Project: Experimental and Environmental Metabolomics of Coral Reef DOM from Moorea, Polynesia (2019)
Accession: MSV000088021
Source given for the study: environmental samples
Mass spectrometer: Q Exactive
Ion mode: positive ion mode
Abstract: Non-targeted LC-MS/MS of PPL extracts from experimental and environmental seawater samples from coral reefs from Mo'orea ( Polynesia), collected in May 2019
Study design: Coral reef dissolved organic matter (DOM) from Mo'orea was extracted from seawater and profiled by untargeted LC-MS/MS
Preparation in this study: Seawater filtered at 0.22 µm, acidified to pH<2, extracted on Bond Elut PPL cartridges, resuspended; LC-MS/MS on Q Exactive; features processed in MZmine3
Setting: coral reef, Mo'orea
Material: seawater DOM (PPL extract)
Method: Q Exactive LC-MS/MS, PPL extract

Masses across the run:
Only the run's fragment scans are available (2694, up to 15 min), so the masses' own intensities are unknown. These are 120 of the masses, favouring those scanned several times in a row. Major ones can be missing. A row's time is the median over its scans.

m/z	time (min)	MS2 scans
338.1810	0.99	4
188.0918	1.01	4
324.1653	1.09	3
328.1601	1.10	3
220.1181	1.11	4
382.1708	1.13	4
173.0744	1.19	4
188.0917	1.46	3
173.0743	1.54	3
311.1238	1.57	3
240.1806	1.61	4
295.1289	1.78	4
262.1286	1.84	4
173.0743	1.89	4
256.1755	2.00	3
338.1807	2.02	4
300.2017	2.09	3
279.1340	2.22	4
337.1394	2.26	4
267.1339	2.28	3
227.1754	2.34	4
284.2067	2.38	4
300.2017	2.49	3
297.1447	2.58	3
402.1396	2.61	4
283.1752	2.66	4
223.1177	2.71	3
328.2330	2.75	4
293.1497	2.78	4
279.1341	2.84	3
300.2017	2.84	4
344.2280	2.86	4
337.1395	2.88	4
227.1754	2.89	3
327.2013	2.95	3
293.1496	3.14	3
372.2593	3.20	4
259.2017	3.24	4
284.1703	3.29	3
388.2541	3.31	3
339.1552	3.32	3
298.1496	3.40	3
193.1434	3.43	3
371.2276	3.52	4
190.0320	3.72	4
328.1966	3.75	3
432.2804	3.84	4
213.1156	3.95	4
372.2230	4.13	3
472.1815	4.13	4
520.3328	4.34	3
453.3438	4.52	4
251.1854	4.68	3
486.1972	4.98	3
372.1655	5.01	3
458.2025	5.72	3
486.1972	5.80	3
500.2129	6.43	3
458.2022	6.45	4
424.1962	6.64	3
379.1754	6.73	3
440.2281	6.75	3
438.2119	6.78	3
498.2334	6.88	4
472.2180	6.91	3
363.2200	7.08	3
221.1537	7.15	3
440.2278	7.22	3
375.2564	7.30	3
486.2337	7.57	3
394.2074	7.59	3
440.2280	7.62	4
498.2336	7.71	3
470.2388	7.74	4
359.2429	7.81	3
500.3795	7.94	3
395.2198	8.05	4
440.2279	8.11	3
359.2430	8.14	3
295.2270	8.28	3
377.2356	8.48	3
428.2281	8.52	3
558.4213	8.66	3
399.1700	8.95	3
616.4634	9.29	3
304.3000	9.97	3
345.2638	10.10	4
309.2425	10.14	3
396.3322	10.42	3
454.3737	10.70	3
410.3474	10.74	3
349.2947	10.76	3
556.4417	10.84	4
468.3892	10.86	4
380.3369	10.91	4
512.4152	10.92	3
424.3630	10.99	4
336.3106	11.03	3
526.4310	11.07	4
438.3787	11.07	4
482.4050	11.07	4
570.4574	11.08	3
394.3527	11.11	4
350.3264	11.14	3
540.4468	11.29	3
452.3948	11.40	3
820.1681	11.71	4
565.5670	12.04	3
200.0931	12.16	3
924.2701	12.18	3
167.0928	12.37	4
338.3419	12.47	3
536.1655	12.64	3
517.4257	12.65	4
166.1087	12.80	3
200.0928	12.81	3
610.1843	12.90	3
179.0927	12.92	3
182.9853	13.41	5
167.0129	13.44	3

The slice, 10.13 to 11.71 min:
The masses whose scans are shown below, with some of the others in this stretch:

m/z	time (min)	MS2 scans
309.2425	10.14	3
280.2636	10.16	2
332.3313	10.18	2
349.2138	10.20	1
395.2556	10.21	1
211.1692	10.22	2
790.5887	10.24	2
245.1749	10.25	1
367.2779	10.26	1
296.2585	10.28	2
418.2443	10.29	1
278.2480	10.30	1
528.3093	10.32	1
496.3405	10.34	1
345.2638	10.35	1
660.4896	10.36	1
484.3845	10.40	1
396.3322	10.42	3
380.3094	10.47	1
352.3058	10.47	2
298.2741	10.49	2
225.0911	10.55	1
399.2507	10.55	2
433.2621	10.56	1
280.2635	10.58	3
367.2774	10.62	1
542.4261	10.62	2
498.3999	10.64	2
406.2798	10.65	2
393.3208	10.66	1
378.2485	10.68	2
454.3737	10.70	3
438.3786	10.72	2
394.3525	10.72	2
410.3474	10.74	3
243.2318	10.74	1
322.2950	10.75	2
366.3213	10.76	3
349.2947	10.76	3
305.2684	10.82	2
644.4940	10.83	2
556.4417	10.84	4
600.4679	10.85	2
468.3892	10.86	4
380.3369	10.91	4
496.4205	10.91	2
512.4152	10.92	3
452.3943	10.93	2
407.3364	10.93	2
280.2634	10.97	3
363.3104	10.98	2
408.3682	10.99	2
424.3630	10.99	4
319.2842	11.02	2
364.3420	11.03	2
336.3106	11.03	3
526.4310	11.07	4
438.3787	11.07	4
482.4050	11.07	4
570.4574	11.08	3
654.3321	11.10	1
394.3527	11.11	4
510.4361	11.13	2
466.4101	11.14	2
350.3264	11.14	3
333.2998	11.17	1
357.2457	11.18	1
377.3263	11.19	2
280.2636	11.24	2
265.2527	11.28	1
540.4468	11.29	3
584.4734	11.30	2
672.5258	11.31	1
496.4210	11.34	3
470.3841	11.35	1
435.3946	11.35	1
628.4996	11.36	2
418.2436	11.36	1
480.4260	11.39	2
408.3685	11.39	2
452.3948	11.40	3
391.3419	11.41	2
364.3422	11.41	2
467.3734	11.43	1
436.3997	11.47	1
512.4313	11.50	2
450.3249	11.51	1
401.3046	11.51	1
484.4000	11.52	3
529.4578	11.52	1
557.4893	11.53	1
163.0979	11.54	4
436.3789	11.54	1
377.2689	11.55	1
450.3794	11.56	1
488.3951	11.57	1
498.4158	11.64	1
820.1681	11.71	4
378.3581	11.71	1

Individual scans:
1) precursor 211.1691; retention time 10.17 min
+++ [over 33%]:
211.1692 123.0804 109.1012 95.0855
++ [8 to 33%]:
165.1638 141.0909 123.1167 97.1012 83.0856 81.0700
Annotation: Likely formula C13H22O2 ([M+H]+, ion C13H23O2+).
Peak assignments: 211.1692 = precursor; 165.1638 = C12H21+ (loss of CH2O2); 141.0909 = C8H13O2+ (loss of C5H10); 123.1167 = C9H15+ (loss of C4H8O2); 123.0804 = C8H11O+ (loss of C5H12O); 109.1012 = C8H13+; 97.1012 = C7H13+; 95.0855 = C7H11+; 83.0856 = C6H11+; 81.0700 = C6H9+

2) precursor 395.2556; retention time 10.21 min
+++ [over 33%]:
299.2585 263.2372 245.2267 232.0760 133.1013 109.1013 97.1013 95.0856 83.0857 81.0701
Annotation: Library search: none. Ranked ion formulas (unconfirmed): C19H40O6P+ 0.50; C24H36NaO3+ 0.10. By mass alone: 133.1013 C10H13+, 109.1013 C8H13+, 97.1013 C7H13+, 95.0856 C7H11+, 83.0857 C6H11+, 81.0701 C6H9+.

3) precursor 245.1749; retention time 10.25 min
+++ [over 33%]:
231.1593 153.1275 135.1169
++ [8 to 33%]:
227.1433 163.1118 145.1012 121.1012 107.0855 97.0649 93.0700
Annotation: Likely formula C13H24O4 ([M+H]+, ion C13H25O4+). Likely class: Fatty Acyls.
Chance of each structure for C13H24O4 [M+H]+: Dimethyl undecanedioate, COC(=O)CCCCCCCCCC(=O)OC: 14%; 12-methoxy-12-oxododecanoic acid, COC(=O)CCCCCCCCCCC(=O)O: 4%; something else: 82%
Peak assignments: 231.1593 = C12H23O4+ (loss of CH2); 163.1118 = C11H15O+; 153.1275 = C10H17O+ (loss of C3H8O3); 145.1012 = C11H13+; 135.1169 = C10H15+; 121.1012 = C9H13+; 107.0855 = C8H11+; 97.0649 = C6H9O+; 93.0700 = C7H9+

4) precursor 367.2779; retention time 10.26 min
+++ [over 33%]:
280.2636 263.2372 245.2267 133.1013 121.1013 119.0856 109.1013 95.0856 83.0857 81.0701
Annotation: Level 4: C21H38N2OS | [M+H]+.
Peak assignments: 280.2636 = C18H34NO+ (loss of C3H5NS); 263.2372 = C18H31O+; 245.2267 = C18H29+; 133.1013 = C10H13+; 121.1013 = C9H13+; 119.0856 = C9H11+; 109.1013 = C8H13+; 95.0856 = C7H11+; 83.0857 = C6H11+; 81.0701 = C6H9+

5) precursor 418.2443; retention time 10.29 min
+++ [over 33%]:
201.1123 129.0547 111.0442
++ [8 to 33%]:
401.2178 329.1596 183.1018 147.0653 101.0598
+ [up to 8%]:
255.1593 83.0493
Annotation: Composition C20H36NO8+; not identified further.
Peak assignments: 401.2178 = C20H33O8+ (loss of NH3); 329.1596 = C16H25O7+ (loss of C4H11NO); 255.1593 = C14H23O4+; 201.1123 = C10H17O4+; 183.1018 = C10H15O3+; 147.0653 = C6H11O4+; 129.0547 = C6H9O3+; 111.0442 = C6H7O2+; 101.0598 = C5H9O2+; 83.0493 = C5H7O+

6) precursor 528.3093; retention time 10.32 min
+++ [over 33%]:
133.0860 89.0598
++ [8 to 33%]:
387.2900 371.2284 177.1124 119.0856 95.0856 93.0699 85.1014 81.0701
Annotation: Composition C27H47NO7P+; not identified further. Likely class: Glycerophospholipids. A better scan would help confirm this.
Peak assignments: 387.2900 = C25H39O3+; 119.0856 = C9H11+; 95.0856 = C7H11+; 93.0699 = C7H9+; 85.1014 = C6H13+; 81.0701 = C6H9+

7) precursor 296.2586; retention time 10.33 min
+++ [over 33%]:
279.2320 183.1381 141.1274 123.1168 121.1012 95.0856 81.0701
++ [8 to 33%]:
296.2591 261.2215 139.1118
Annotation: Composition C18H34NO2+; not identified further.
Peak assignments: 296.2591 = precursor; 279.2320 = C18H31O2+ (loss of NH3); 261.2215 = C18H29O+ (loss of H2O + NH3); 183.1381 = C11H19O2+; 141.1274 = C9H17O+; 139.1118 = C9H15O+; 123.1168 = C9H15+; 121.1012 = C9H13+; 95.0856 = C7H11+; 81.0701 = C6H9+

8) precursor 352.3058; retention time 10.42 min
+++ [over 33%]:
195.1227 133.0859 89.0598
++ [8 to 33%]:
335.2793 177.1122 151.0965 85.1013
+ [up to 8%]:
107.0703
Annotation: Likely formula C18H38O5 ([M+NH4]+, ion C18H42NO5+). Likely class: Organooxygen compounds.
Chance of each structure for C18H38O5 [M+NH4]+: 2-[2-[2-(2-decoxyethoxy)ethoxy]ethoxy]ethanol, CCCCCCCCCCOCCOCCOCCOCCO: 37%; 2-[2-[2-[2-(8-methylnonoxy)ethoxy]ethoxy]ethoxy]ethanol, CC(C)CCCCCCCOCCOCCOCCOCCO: 5%; something else: 58%
Peak assignments: 335.2793 = C18H39O5+ (loss of NH3); 195.1227 = C8H19O5+; 151.0965 = C6H15O4+; 107.0703 = C4H11O3+; 85.1013 = C6H13+

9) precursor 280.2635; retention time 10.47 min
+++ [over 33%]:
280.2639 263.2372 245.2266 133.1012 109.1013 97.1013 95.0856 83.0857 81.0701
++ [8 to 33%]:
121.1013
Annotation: Composition C18H34NO+; not identified further. Likely class: Fatty Acyls.
Peak assignments: 280.2639 = precursor; 263.2372 = C18H31O+ (loss of NH3); 245.2266 = C18H29+ (loss of H2O + NH3); 133.1012 = C10H13+; 121.1013 = C9H13+; 109.1013 = C8H13+; 97.1013 = C7H13+; 95.0856 = C7H11+; 83.0857 = C6H11+; 81.0701 = C6H9+

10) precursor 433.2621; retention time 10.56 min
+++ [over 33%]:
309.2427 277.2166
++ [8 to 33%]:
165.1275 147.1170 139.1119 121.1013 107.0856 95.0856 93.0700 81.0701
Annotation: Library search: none. Ranked ion formulas (unconfirmed): C22H41O6S+ 0.81. The first would be C22H40O6S as [M+H]+. Assuming C22H41O6S+: assigned ions: 309.2427 C19H33O3+, 277.2166 C18H29O2+, 165.1275 C11H17O+, 147.1170 C11H15+, 139.1119 C9H15O+, 121.1013 C9H13+, 107.0856 C8H11+, 95.0856 C7H11+, 93.0700 C7H9+, 81.0701 C6H9+.

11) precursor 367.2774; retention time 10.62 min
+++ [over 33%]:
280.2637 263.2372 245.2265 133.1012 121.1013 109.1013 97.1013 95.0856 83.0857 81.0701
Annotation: Ion C21H39N2OS+; neutral C21H38N2OS, RDBE 4; structure open.
Peak assignments: 280.2637 = C18H34NO+ (loss of C3H5NS); 263.2372 = C18H31O+; 245.2265 = C18H29+; 133.1012 = C10H13+; 121.1013 = C9H13+; 109.1013 = C8H13+; 97.1013 = C7H13+; 95.0856 = C7H11+; 83.0857 = C6H11+; 81.0701 = C6H9+

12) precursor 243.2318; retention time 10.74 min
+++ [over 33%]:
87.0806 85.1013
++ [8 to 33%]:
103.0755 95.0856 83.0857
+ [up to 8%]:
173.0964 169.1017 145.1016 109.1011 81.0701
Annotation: Composition C15H31O2+; not identified further.
Peak assignments: 109.1011 = C8H13+; 103.0755 = C5H11O2+; 95.0856 = C7H11+; 87.0806 = C5H11O+; 85.1013 = C6H13+; 83.0857 = C6H11+; 81.0701 = C6H9+

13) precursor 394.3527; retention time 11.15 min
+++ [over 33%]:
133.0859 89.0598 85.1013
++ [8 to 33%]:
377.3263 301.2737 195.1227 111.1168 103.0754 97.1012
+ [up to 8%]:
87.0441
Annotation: Likely formula C21H44O5 ([M+NH4]+, ion C21H48NO5+). Likely class: Organooxygen compounds.
Chance of each structure for C21H44O5 [M+NH4]+: 2-[2-[2-(2-tridecoxyethoxy)ethoxy]ethoxy]ethanol, CCCCCCCCCCCCCOCCOCCOCCOCCO: 27%; CCCCCCCCCCCCOCCCOCCOCCOCCO (in silico): 4%; something else: 69%
Peak assignments: 377.3263 = C21H45O5+ (loss of NH3); 301.2737 = C18H37O3+; 195.1227 = C8H19O5+; 111.1168 = C8H15+; 103.0754 = C5H11O2+; 97.1012 = C7H13+; 87.0441 = C4H7O2+; 85.1013 = C6H13+

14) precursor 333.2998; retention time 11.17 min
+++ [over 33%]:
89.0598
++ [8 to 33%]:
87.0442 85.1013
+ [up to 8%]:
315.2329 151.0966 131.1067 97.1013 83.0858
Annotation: Composition C19H41O4+; not identified further. Likely class: Organooxygen compounds. Possibly formed in the source.
Peak assignments: 151.0966 = C6H15O4+; 131.1067 = C7H15O2+; 97.1013 = C7H13+; 87.0442 = C4H7O2+; 85.1013 = C6H13+

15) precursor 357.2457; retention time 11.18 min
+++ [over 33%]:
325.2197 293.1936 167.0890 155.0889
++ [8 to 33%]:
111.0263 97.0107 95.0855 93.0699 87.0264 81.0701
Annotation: Best ion formula, uncertain: C20H37O3S+.
Peak assignments: 325.2197 = C19H33O2S+ (loss of CH4O); 293.1936 = C18H29OS+; 167.0890 = C10H15S+; 155.0889 = C9H15S+; 111.0263 = C6H7S+; 97.0107 = C5H5S+; 95.0855 = C7H11+; 93.0699 = C7H9+; 87.0264 = C4H7S+; 81.0701 = C6H9+

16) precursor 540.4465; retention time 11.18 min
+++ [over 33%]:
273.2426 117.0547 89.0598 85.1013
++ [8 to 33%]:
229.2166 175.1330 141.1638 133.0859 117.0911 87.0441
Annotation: Likely formula C28H58O8 ([M+NH4]+, ion C28H62NO8+). Likely class: Organooxygen compounds.
Peak assignments: 273.2426 = C16H33O3+; 229.2166 = C14H29O2+; 175.1330 = C9H19O3+; 141.1638 = C10H21+; 117.0911 = C6H13O2+; 117.0547 = C5H9O3+; 87.0441 = C4H7O2+; 85.1013 = C6H13+

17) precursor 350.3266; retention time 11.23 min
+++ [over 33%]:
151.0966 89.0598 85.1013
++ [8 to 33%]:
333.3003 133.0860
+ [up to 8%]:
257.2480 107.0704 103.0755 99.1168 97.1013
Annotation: Likely formula C19H40O4 ([M+NH4]+, ion C19H44NO4+). Likely class: Organooxygen compounds.
Chance of each structure for C19H40O4 [M+NH4]+: 2-[2-(2-tridecoxyethoxy)ethoxy]ethanol, CCCCCCCCCCCCCOCCOCCOCCO: 46%; 2-[2-[2-(11-methyldodecoxy)ethoxy]ethoxy]ethanol, CC(C)CCCCCCCCCCOCCOCCOCCO: 5%; CCCCCCCCCCCCOCCCOCCOCCO (in silico): 3%; something else: 46%
Peak assignments: 333.3003 = C19H41O4+ (loss of NH3); 257.2480 = C16H33O2+; 151.0966 = C6H15O4+; 107.0704 = C4H11O3+; 103.0755 = C5H11O2+; 99.1168 = C7H15+; 97.1013 = C7H13+; 85.1013 = C6H13+

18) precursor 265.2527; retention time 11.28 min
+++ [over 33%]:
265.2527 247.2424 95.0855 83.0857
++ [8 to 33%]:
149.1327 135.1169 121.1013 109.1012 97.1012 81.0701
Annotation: Composition C18H33O+; not identified further. Likely class: Fatty Acyls.
Peak assignments: 265.2527 = precursor; 247.2424 = C18H31+ (loss of H2O); 149.1327 = C11H17+; 135.1169 = C10H15+; 121.1013 = C9H13+; 109.1012 = C8H13+; 97.1012 = C7H13+; 95.0855 = C7H11+; 83.0857 = C6H11+; 81.0701 = C6H9+

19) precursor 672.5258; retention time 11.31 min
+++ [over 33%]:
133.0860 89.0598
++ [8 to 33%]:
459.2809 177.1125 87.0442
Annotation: Likely formula C34H70O11 ([M+NH4]+, ion C34H74NO11+). Likely class: Organooxygen compounds.
Chance of each structure for C34H70O11 [M+NH4]+: CCCCCCCCCCCCCCOCCOCCOCCOCCOCCOCCOCCOCCOCCOCCO: 28%; CCCCCCCCCCCCC(C)OCCOCCOCCOCCOCCOCCOCCOCCOCCOCCO (in silico): 5%; something else: 67%
Peak assignments: 459.2809 = C20H43O11+; 177.1125 = C8H17O4+; 133.0860 = C6H13O3+; 89.0598 = C4H9O2+; 87.0442 = C4H7O2+

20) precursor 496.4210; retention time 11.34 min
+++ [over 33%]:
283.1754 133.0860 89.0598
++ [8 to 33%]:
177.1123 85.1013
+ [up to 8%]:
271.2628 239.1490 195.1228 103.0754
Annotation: Likely formula C26H54O7 ([M+NH4]+, ion C26H58NO7+). Likely class: Organooxygen compounds.
Peak assignments: 283.1754 = C12H27O7+; 271.2628 = C17H35O2+; 239.1490 = C10H23O6+; 195.1228 = C8H19O5+; 85.1013 = C6H13+

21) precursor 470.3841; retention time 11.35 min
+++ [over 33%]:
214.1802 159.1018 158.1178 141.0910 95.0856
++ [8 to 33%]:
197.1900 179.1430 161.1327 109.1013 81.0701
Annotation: Composition C27H52NO5+; not identified further.
Peak assignments: 214.1802 = C12H24NO2+; 197.1900 = C13H25O+; 179.1430 = C12H19O+; 161.1327 = C12H17+; 159.1018 = C8H15O3+; 158.1178 = C8H16NO2+; 141.0910 = C8H13O2+; 109.1013 = C8H13+; 95.0856 = C7H11+; 81.0701 = C6H9+

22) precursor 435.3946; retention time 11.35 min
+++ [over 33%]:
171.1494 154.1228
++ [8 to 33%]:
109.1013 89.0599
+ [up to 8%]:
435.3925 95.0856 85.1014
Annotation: Composition C27H51N2O2+; not identified further.
Peak assignments: 435.3925 = precursor; 171.1494 = C9H19N2O+; 154.1228 = C9H16NO+; 109.1013 = C8H13+

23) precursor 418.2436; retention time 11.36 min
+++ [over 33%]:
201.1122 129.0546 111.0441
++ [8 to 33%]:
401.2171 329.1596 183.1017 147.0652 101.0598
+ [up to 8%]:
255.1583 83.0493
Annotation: C20H32O8, [M+NH4]+: (AA-BD)2 cylic or an isomer (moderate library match). O=C1CCCCC(=O)OCCCCOC(=O)CCCCC(=O)OCCCCO1.
Peak assignments: 401.2171 = C20H33O8+ (loss of NH3); 255.1583 = C14H23O4+; 201.1122 = C10H17O4+; 183.1017 = C10H15O3+; 147.0652 = C6H11O4+; 129.0546 = C6H9O3+; 111.0441 = C6H7O2+; 101.0598 = C5H9O2+; 83.0493 = C5H7O+

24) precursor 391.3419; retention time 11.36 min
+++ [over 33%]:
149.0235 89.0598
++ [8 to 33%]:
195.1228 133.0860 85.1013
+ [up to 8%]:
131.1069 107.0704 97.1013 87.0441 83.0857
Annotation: Likely formula C22H46O5 ([M+H]+, ion C22H47O5+). Likely class: Organooxygen compounds.
Chance of each structure for C22H46O5 [M+H]+: CCCCCCCCCCCCOCCOCCOCC(C)OCC(C)O (in silico): 13%; CCCCCCCCCCCCOCC(C)OCC(C)OCCOCCO: 11%; something else: 76%
Peak assignments: 195.1228 = C8H19O5+; 131.1069 = C7H15O2+; 97.1013 = C7H13+; 87.0441 = C4H7O2+; 85.1013 = C6H13+

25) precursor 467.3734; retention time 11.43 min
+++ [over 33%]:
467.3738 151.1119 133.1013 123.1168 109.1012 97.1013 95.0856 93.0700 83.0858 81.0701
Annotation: Composition C28H51O5+; not identified further.
Peak assignments: 467.3738 = precursor; 151.1119 = C10H15O+; 133.1013 = C10H13+; 123.1168 = C9H15+; 109.1012 = C8H13+; 97.1013 = C7H13+; 95.0856 = C7H11+; 93.0700 = C7H9+; 83.0858 = C6H11+; 81.0701 = C6H9+

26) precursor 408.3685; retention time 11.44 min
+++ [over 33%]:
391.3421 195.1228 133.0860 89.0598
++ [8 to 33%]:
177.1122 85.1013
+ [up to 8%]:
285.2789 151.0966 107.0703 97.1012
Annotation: Elutes with scan 24, and the two masses fit one molecule, C22H46O5, as [M+H]+ there and [M+NH4]+ here. Tentatively 2-[2-[2-(2-tetradecoxyethoxy)ethoxy]ethoxy]ethanol, CCCCCCCCCCCCCCOCCOCCOCCOCCO or a related isomer (C22H46O5, [M+NH4]+). Likely class: Organooxygen compounds.
Peak assignments: 391.3421 = C22H47O5+ (loss of NH3); 195.1228 = C8H19O5+; 151.0966 = C6H15O4+; 107.0703 = C4H11O3+; 85.1013 = C6H13+

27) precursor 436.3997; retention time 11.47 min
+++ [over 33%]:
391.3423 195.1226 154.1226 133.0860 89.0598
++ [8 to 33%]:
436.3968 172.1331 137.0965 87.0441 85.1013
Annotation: Composition C24H54NO5+; not identified further.
Peak assignments: 436.3968 = precursor; 391.3423 = C22H47O5+ (loss of C2H7N); 195.1226 = C8H19O5+; 172.1331 = C9H18NO2+; 154.1226 = C9H16NO+; 137.0965 = C9H13O+; 87.0441 = C4H7O2+; 85.1013 = C6H13+

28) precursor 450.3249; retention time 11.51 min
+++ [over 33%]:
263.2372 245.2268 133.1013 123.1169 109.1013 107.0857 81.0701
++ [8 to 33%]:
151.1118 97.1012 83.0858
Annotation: Best ion formula, uncertain: C23H48NO5S+.
Peak assignments: 245.2268 = C18H29+; 151.1118 = C10H15O+; 133.1013 = C10H13+; 123.1169 = C9H15+; 109.1013 = C8H13+; 107.0857 = C8H11+; 97.1012 = C7H13+; 83.0858 = C6H11+; 81.0701 = C6H9+

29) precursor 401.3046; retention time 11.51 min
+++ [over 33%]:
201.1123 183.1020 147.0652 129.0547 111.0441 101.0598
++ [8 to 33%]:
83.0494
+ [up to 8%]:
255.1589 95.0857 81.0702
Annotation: Best ion formula, uncertain: C26H41O3+.
Chance of each structure: Inecalcitol, CC(CC#CC(C)(C)O)C1CCC2C(=CC=C3CC(O)CC(O)C3)CCCC21C as [M+H]+: 23%; Maxacalcitol, C=C1C(=CC=C2CCCC3(C)C2CCC3C(C)OCCC(C)(C)O)CC(O)CC1O as [M+H-H2O]+: 6%; something else: 71%
Peak assignments: 183.1020 = C10H15O3+; 129.0547 = C6H9O3+; 111.0441 = C6H7O2+; 101.0598 = C5H9O2+; 95.0857 = C7H11+; 83.0494 = C5H7O+; 81.0702 = C6H9+

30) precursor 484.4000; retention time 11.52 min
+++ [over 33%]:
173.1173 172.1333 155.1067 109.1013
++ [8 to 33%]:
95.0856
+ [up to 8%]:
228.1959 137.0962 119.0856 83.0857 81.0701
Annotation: Composition C28H54NO5+; not identified further.
Peak assignments: 173.1173 = C9H17O3+; 172.1333 = C9H18NO2+; 155.1067 = C9H15O2+; 137.0962 = C9H13O+; 119.0856 = C9H11+; 109.1013 = C8H13+; 95.0856 = C7H11+; 83.0857 = C6H11+; 81.0701 = C6H9+

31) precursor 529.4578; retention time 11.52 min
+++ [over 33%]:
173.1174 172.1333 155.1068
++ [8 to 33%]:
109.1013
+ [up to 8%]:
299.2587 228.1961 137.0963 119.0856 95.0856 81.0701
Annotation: Composition C30H61N2O5+; not identified further. Another ion of the same compound would help confirm this.
Peak assignments: 228.1961 = C13H26NO2+; 173.1174 = C9H17O3+; 172.1333 = C9H18NO2+; 155.1068 = C9H15O2+; 119.0856 = C9H11+; 109.1013 = C8H13+; 95.0856 = C7H11+

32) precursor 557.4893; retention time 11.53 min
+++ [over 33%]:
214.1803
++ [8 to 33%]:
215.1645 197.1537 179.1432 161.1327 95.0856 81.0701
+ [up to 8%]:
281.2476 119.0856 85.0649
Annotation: Best ion formula, uncertain: C32H65N2O5+. Another ion of the same compound would help confirm this.
Peak assignments: 281.2476 = C18H33O2+; 215.1645 = C12H23O3+; 214.1803 = C12H24NO2+; 197.1537 = C12H21O2+; 179.1432 = C12H19O+; 161.1327 = C12H17+; 119.0856 = C9H11+; 95.0856 = C7H11+; 85.0649 = C5H9O+; 81.0701 = C6H9+

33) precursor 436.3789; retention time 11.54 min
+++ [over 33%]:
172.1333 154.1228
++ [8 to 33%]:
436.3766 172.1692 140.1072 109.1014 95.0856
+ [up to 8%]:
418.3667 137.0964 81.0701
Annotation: Likely formula C27H49NO3 ([M+H]+, ion C27H50NO3+).
Peak assignments: 436.3766 = precursor; 418.3667 = C27H48NO2+ (loss of H2O); 172.1692 = C10H22NO+; 172.1333 = C9H18NO2+; 154.1228 = C9H16NO+; 140.1072 = C8H14NO+; 137.0964 = C9H13O+; 109.1014 = C8H13+; 95.0856 = C7H11+; 81.0701 = C6H9+

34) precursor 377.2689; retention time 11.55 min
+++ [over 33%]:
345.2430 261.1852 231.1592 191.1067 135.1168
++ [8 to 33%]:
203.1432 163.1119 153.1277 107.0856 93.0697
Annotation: Composition C23H37O4+; not identified further.
Peak assignments: 345.2430 = C22H33O3+ (loss of CH4O); 261.1852 = C17H25O2+; 231.1592 = C12H23O4+; 203.1432 = C14H19O+; 191.1067 = C12H15O2+; 163.1119 = C11H15O+; 153.1277 = C10H17O+; 135.1168 = C10H15+; 107.0856 = C8H11+; 93.0697 = C7H9+

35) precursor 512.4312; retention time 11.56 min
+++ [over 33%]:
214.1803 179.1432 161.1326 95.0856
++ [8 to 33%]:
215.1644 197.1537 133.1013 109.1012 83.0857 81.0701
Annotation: Composition C30H58NO5+; not identified further.
Peak assignments: 215.1644 = C12H23O3+; 214.1803 = C12H24NO2+; 197.1537 = C12H21O2+; 179.1432 = C12H19O+; 161.1326 = C12H17+; 133.1013 = C10H13+; 109.1012 = C8H13+; 95.0856 = C7H11+; 83.0857 = C6H11+; 81.0701 = C6H9+

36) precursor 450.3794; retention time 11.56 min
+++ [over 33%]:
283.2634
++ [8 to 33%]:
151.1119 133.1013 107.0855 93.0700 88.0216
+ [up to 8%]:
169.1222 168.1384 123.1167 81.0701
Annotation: Likely formula C24H48O6 ([M+NH4]+, ion C24H52NO6+). Much of the strong signal is not assigned to this ion.

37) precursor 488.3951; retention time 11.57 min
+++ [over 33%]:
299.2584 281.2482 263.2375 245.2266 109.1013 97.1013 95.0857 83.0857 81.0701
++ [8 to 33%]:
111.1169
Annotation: Composition C27H54NO6+; not identified further.
Peak assignments: 299.2584 = C18H35O3+; 281.2482 = C18H33O2+; 263.2375 = C18H31O+; 245.2266 = C18H29+; 111.1169 = C8H15+; 109.1013 = C8H13+; 97.1013 = C7H13+; 95.0857 = C7H11+; 83.0857 = C6H11+; 81.0701 = C6H9+

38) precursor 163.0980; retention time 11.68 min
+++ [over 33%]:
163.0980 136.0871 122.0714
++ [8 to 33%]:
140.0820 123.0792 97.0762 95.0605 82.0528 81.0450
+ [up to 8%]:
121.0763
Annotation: Composition C8H11N4+; not identified further.
Peak assignments: 163.0980 = precursor; 136.0871 = C7H10N3+ (loss of HCN); 123.0792 = C6H9N3+•; 122.0714 = C6H8N3+ (loss of C2H3N); 97.0762 = C5H9N2+ (loss of C3H2N2); 95.0605 = C5H7N2+ (loss of C3H4N2); 81.0450 = C4H5N2+ (loss of C4H6N2)

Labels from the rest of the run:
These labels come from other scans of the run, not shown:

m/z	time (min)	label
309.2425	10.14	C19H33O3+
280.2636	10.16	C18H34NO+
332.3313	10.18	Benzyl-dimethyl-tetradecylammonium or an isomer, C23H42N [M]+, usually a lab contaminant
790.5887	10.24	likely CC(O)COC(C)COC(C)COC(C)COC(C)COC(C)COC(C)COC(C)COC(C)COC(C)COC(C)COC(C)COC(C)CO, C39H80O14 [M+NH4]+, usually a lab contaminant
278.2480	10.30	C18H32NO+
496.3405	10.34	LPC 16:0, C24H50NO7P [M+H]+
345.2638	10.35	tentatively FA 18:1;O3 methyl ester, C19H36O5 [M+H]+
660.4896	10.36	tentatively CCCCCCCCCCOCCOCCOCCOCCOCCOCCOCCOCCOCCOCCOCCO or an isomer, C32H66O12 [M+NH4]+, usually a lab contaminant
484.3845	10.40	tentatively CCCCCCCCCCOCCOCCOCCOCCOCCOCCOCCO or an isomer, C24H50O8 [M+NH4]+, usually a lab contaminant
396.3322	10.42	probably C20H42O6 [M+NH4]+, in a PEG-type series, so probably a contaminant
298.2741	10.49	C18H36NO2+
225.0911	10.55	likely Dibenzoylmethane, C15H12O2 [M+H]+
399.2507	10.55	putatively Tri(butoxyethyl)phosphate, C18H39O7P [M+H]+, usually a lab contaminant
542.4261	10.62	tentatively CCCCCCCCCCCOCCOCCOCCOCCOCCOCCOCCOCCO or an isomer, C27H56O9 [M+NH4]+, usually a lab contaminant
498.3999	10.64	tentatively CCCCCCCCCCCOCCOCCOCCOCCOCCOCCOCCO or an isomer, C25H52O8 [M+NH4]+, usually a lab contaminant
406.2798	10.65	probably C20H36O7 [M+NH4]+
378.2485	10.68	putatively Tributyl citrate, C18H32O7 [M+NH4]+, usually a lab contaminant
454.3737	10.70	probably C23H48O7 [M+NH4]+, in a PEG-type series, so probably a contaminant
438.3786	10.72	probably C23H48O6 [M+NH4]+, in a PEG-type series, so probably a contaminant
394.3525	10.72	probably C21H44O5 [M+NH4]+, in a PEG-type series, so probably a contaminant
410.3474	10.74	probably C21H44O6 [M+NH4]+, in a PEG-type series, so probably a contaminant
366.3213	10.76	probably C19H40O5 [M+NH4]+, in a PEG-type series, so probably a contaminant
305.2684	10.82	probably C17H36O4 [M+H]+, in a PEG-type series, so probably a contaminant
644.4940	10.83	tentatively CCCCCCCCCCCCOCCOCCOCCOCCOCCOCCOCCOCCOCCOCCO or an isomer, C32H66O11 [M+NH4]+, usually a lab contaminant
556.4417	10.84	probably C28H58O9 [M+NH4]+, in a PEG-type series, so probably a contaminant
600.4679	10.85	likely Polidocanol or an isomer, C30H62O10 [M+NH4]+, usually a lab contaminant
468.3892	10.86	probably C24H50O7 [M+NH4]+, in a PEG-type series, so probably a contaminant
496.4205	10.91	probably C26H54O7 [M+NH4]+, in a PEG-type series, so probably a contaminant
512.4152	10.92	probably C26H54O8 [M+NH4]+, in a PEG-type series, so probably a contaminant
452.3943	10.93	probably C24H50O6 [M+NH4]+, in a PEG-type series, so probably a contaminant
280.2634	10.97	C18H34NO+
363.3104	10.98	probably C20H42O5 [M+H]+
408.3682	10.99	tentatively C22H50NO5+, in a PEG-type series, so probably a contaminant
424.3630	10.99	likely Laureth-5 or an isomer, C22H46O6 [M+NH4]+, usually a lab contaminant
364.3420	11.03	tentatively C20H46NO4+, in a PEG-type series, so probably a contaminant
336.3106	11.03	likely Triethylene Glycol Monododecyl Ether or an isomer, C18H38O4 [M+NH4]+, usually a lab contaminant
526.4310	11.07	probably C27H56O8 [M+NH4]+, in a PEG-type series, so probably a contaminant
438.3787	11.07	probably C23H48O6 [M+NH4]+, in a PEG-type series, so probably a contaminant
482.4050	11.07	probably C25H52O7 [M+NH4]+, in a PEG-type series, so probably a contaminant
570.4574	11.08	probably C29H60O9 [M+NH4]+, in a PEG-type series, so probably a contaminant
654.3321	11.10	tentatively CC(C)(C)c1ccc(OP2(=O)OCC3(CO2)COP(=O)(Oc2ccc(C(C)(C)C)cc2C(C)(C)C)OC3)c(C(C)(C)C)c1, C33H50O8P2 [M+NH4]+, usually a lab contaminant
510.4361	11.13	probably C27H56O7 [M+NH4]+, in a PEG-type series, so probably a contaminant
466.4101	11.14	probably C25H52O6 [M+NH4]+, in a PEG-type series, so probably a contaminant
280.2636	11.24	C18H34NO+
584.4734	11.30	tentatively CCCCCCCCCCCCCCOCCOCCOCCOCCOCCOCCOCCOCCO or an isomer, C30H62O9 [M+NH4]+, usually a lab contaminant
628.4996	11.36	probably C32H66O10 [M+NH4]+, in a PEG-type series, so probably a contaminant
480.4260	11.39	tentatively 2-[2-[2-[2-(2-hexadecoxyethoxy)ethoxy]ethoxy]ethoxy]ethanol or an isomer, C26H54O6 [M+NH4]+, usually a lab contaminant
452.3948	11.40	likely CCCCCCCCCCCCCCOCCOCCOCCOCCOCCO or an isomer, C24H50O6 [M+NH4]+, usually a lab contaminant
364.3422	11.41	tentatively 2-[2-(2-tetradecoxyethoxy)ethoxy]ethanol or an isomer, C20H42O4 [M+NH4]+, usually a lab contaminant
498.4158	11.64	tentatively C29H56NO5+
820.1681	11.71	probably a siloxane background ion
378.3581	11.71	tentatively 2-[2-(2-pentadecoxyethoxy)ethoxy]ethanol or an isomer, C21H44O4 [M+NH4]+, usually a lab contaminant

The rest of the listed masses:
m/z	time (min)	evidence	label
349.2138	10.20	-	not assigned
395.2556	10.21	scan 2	not assigned
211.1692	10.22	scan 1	probably C13H22O2 [M+H]+
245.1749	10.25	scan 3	probably C13H24O4 [M+H]+
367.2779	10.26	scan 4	probably C21H38N2OS [M+H]+
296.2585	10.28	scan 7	C18H34NO2+
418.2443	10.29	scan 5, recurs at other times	C20H36NO8+ (perhaps background, or a peak's tail)
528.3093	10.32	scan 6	probably C27H47NO7P+
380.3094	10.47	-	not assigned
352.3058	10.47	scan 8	probably C18H38O5 [M+NH4]+, in a PEG-type series, so probably a contaminant
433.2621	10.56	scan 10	not assigned
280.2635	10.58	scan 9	C18H34NO+
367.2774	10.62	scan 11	C21H39N2OS+
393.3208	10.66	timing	probably [M+H]+ of the molecule that gives 410.3474 (C21H44O6), in a PEG-type series, so probably a contaminant
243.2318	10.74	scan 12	C15H31O2+
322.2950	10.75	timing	probably [M+NH4]+ of the molecule that gives 305.2684 (C17H36O4), in a PEG-type series, so probably a contaminant
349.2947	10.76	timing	probably [M+H]+ of the molecule that gives 366.3213 (C19H40O5), in a PEG-type series, so probably a contaminant
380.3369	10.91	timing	probably [M+NH4]+ of the molecule that gives 363.3104 (C20H42O5)
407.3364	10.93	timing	probably [M+H]+ of the molecule that gives 424.3630 (likely Laureth-5 or an isomer), usually a lab contaminant
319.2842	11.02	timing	probably [M+H]+ of the molecule that gives 336.3106 (likely Triethylene Glycol Monododecyl Ether or an isomer), usually a lab contaminant
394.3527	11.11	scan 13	probably C21H44O5 [M+NH4]+, in a PEG-type series, so probably a contaminant
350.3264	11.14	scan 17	probably C19H40O4 [M+NH4]+, in a PEG-type series, so probably a contaminant
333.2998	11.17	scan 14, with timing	probably [M+H]+ of the molecule that gives 350.3264 (C19H40O4), in a PEG-type series, so probably a contaminant
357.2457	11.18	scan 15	tentatively C20H37O3S+
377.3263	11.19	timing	probably [M+H]+ of the molecule that gives 394.3527 (C21H44O5), in a PEG-type series, so probably a contaminant
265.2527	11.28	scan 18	C18H33O+
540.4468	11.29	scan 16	probably C28H58O8 [M+NH4]+, in a PEG-type series, so probably a contaminant
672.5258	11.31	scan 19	probably C34H70O11 [M+NH4]+, in a PEG-type series, so probably a contaminant
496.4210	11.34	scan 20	probably C26H54O7 [M+NH4]+, in a PEG-type series, so probably a contaminant
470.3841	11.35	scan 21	C27H52NO5+
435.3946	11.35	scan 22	C27H51N2O2+
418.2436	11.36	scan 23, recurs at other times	tentatively (AA-BD)2 cylic or an isomer, C20H32O8 [M+NH4]+, usually a lab contaminant (perhaps background, or a peak's tail)
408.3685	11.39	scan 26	tentatively 2-[2-[2-(2-tetradecoxyethoxy)ethoxy]ethoxy]ethanol or an isomer, C22H46O5 [M+NH4]+, usually a lab contaminant
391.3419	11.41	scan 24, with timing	probably [M+H]+ of the molecule that gives 408.3685 (C22H46O5), usually a lab contaminant
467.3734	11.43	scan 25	C28H51O5+
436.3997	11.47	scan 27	C24H54NO5+
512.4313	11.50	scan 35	C30H58NO5+
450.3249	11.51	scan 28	tentatively C23H48NO5S+
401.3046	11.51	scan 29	tentatively C26H41O3+
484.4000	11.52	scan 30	C28H54NO5+
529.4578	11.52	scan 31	probably C30H61N2O5+
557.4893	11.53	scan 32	tentatively C32H65N2O5+
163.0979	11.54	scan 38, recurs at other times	C8H11N4+ (perhaps background, or a peak's tail)
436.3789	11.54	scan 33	probably C27H49NO3 [M+H]+
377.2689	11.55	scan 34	C23H37O4+
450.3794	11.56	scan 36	probably C24H48O6 [M+NH4]+ (the spectrum may be mixed)
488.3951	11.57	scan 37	C27H54NO6+

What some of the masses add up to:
- At 10.74 min, 2 masses probably come from one molecule, C21H44O6, in a PEG-type series, so probably a contaminant: 410.3474 [M+NH4]+ and 393.3208 [M+H]+.
- At 10.76 min, 2 masses probably come from one molecule, C19H40O5, in a PEG-type series, so probably a contaminant: 366.3213 [M+NH4]+ and 349.2947 [M+H]+.
- At 10.82 min, 2 masses probably come from one molecule, C17H36O4, in a PEG-type series, so probably a contaminant: 305.2684 [M+H]+ and 322.2950 [M+NH4]+.
- At 10.98 min, 2 masses probably come from one molecule, C20H42O5: 363.3104 [M+H]+ and 380.3369 [M+NH4]+.
- At 10.99 min, 2 masses probably come from one molecule, likely Laureth-5 or an isomer (C22H46O6), usually a lab contaminant: 424.3630 [M+NH4]+ and 407.3364 [M+H]+.
- At 11.03 min, 2 masses probably come from one molecule, likely Triethylene Glycol Monododecyl Ether or an isomer (C18H38O4), usually a lab contaminant: 336.3106 [M+NH4]+ and 319.2842 [M+H]+.
- At 11.11 min, 2 masses probably come from one molecule, C21H44O5, in a PEG-type series, so probably a contaminant: 394.3527 [M+NH4]+ and 377.3263 [M+H]+.
- At 11.14 min, 2 masses probably come from one molecule, C19H40O4, in a PEG-type series, so probably a contaminant: 350.3264 [M+NH4]+ and 333.2998 [M+H]+.
- At 11.39 min, 2 masses probably come from one molecule, tentatively 2-[2-[2-(2-tetradecoxyethoxy)ethoxy]ethoxy]ethanol or an isomer (C22H46O5), usually a lab contaminant: 408.3685 [M+NH4]+ and 391.3419 [M+H]+.